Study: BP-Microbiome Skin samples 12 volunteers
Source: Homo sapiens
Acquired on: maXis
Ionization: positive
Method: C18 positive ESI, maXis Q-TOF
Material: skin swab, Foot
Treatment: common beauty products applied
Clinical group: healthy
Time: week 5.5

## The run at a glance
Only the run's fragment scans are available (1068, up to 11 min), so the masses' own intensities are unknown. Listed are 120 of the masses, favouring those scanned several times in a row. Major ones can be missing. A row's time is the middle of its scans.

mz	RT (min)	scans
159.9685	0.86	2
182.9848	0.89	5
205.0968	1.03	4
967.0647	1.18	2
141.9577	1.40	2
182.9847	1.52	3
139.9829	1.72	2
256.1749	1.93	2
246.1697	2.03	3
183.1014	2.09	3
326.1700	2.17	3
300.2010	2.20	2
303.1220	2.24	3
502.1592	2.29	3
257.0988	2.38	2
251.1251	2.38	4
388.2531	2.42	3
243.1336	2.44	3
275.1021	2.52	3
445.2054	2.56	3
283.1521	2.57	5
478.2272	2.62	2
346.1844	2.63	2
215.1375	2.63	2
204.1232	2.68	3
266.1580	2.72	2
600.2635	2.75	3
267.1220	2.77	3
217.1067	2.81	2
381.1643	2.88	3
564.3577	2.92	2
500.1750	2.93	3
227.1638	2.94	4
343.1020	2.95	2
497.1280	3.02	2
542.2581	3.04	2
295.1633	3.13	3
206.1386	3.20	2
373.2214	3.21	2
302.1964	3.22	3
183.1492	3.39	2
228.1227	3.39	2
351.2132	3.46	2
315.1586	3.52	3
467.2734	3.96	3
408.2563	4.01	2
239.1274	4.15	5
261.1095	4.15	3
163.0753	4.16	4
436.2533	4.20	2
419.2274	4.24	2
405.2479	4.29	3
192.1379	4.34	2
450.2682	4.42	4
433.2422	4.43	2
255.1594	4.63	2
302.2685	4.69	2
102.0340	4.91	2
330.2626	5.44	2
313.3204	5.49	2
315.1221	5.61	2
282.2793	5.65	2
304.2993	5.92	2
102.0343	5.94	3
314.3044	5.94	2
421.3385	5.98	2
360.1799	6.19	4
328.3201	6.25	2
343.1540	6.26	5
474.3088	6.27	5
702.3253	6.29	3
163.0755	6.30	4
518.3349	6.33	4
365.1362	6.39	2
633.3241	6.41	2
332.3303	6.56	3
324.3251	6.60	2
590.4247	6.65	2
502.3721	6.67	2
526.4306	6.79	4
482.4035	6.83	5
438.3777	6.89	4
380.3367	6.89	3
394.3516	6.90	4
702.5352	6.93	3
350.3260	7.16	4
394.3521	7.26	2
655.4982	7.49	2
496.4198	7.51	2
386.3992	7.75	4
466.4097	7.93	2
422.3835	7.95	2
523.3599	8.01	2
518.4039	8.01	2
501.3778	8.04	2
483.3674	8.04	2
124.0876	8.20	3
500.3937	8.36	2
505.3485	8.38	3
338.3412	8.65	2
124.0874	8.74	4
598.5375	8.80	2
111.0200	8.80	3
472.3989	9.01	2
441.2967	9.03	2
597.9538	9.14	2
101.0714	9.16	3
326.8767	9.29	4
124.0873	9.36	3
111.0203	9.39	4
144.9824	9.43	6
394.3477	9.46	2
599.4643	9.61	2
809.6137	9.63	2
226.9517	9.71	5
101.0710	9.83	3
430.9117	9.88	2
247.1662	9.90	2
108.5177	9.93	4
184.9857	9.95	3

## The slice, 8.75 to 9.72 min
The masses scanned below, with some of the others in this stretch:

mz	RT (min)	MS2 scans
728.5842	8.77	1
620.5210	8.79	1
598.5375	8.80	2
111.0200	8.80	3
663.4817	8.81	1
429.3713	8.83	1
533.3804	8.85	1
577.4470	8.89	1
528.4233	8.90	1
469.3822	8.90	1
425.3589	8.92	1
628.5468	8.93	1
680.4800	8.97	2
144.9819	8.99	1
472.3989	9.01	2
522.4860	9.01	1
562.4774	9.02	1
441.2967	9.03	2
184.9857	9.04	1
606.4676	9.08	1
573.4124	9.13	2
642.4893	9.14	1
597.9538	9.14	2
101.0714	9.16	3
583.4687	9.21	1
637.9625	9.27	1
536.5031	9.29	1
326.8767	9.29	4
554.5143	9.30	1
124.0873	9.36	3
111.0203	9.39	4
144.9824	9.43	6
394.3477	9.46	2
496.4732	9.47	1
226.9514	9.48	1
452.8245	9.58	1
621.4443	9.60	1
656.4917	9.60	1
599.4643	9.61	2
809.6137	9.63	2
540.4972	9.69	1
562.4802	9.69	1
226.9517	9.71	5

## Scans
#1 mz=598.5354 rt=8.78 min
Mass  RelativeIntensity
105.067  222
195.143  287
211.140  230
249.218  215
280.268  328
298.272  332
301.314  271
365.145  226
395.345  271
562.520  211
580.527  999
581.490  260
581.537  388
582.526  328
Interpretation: Tentative composition C36H72NO5+. A better scan would help confirm this. Some main peaks are unassigned, so the spectrum may be mixed.

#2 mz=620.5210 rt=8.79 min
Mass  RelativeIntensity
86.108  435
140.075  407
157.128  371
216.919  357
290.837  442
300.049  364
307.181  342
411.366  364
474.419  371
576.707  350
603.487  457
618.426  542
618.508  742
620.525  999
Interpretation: Tentative composition C36H71NNaO5+. Another ion of the same compound would help confirm this. Some main peaks are unassigned, so the spectrum may be mixed.

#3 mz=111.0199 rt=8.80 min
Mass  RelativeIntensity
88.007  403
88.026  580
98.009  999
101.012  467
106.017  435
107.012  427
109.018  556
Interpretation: Tentative composition C2H8O3P+. A better scan would help confirm this. Some main peaks are unassigned, so the spectrum may be mixed.

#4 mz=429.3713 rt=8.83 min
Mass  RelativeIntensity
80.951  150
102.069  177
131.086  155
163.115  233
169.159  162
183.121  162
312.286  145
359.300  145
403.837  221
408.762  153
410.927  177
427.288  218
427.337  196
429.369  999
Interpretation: Composition C29H49O2+; not identified further. A better scan would help confirm this. Some main peaks are unassigned, so the spectrum may be mixed.

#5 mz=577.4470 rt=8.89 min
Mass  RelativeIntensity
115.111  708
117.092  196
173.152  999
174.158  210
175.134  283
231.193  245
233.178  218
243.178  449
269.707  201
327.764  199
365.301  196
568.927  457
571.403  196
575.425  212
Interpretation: Tentative composition C35H61O6+. Some main peaks are unassigned, so the spectrum may be mixed.

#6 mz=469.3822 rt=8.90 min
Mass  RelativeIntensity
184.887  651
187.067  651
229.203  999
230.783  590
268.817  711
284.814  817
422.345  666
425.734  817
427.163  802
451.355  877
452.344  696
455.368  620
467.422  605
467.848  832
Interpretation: Tentative composition C26H54NaO5+. Another ion of the same compound would help confirm this. Some main peaks are unassigned, so the spectrum may be mixed.

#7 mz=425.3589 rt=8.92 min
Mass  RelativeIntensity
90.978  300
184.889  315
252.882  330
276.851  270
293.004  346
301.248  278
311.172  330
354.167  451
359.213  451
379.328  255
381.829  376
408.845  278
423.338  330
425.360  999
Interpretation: Tentative composition C24H50NaO4+. Another ion of the same compound would help confirm this. Some main peaks are unassigned, so the spectrum may be mixed.

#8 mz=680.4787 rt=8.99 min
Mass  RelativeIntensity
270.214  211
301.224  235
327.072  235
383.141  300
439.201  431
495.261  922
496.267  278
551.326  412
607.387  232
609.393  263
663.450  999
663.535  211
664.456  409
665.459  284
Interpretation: Tentative composition C42H67NO4P+.

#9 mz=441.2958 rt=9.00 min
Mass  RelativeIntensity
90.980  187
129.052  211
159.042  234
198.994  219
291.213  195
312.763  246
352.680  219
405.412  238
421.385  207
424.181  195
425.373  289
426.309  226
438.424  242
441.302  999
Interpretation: Tentative composition C26H42NaO4+. Another ion of the same compound would help confirm this. Some main peaks are unassigned, so the spectrum may be mixed.

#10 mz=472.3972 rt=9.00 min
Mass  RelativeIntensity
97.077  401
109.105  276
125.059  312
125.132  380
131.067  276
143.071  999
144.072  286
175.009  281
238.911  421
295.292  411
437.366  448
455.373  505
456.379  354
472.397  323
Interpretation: Losses from the precursor: NH3 to 455.373. Low-mass fragments fit 125.132 C9H17+, 97.077 C5H9N2+. Formula candidates: C27H54NO5+ 0.28. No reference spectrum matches.

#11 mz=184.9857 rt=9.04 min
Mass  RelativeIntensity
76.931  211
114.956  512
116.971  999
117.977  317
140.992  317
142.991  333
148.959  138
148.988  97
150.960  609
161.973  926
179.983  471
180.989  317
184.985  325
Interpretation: Likely inorganic or metal-containing ion. A better scan would help confirm this. Estimated probability 0.77.

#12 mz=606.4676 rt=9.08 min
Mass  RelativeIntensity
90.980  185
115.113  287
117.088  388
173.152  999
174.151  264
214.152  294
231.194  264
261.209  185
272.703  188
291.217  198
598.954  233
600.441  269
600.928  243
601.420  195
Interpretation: Low-mass fragments fit 115.113 C7H15O+. No formula scored well. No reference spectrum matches.

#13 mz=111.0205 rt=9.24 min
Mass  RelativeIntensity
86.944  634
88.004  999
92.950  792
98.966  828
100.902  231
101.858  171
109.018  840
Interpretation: Tentative composition C2H8O3P+. A better scan would help confirm this. Some main peaks are unassigned, so the spectrum may be mixed.

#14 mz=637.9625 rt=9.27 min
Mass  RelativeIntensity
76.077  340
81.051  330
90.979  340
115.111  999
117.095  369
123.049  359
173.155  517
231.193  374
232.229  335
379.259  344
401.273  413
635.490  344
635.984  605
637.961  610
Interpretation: Low-mass fragments fit 173.155 C10H21O2+. No formula scored well. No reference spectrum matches.

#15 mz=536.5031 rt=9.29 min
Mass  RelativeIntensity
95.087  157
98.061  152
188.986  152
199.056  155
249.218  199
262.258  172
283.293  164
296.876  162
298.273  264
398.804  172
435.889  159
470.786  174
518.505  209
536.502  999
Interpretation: Tentative composition C34H66NO3+. A better scan would help confirm this. Some main peaks are unassigned, so the spectrum may be mixed.

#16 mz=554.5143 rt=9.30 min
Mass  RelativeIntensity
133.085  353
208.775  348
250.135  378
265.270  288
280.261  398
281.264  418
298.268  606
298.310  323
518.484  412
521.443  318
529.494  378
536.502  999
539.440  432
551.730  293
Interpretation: Tentative composition C34H68NO4+. Some main peaks are unassigned, so the spectrum may be mixed.

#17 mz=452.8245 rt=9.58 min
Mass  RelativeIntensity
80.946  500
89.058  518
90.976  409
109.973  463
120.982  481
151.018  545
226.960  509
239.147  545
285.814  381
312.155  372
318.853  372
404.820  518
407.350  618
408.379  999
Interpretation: Losses from the precursor: CH4S to 404.820. Low-mass fragments fit 89.058 C4H9O2+. Possible markers: 89.058 (polyethylene glycol unit). No formula scored well. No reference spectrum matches.

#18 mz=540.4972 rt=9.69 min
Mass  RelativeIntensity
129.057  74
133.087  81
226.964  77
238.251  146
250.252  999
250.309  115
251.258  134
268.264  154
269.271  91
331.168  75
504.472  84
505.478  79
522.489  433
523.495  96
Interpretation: Composition C33H66NO4+; not identified further. Estimated probability 0.98.
Peak assignments:
  238.251 C16H32N+
  250.252 C17H32N+
  268.264 C17H34NO+
  522.489 C33H64NO3+ (H2O lost)

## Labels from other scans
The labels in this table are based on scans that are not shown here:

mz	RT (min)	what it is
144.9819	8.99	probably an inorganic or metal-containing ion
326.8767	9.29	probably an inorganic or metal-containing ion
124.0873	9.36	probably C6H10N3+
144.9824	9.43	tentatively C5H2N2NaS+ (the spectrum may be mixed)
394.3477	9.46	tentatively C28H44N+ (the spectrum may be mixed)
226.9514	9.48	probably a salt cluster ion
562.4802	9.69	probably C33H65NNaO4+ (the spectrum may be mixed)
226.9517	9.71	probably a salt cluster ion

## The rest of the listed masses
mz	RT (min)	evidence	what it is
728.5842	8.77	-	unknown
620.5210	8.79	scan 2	tentatively C36H71NNaO5+ (the spectrum may be mixed)
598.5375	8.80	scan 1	tentatively C36H72NO5+ (the spectrum may be mixed)
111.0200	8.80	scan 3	tentatively C2H8O3P+ (the spectrum may be mixed)
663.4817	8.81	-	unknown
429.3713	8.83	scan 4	probably C29H49O2+ (the spectrum may be mixed)
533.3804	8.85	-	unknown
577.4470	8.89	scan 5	tentatively C35H61O6+ (the spectrum may be mixed)
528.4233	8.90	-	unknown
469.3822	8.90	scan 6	tentatively C26H54NaO5+ (the spectrum may be mixed)
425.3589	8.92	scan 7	tentatively C24H50NaO4+ (the spectrum may be mixed)
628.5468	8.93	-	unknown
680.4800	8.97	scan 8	tentatively C42H67NO4P+
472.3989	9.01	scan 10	unknown
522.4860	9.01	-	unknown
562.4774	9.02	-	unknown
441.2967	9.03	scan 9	tentatively C26H42NaO4+ (the spectrum may be mixed)
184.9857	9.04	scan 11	probably an inorganic or metal-containing ion
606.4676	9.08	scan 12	unknown
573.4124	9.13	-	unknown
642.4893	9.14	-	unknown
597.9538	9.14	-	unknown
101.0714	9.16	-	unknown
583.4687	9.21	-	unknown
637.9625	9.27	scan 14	unknown
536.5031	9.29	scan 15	tentatively C34H66NO3+ (the spectrum may be mixed)
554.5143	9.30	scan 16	tentatively C34H68NO4+ (the spectrum may be mixed)
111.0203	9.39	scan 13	tentatively C2H8O3P+ (the spectrum may be mixed)
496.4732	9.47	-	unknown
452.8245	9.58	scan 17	unknown
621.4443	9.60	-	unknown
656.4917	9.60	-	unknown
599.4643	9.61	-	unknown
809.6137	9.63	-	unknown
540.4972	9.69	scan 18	C33H66NO4+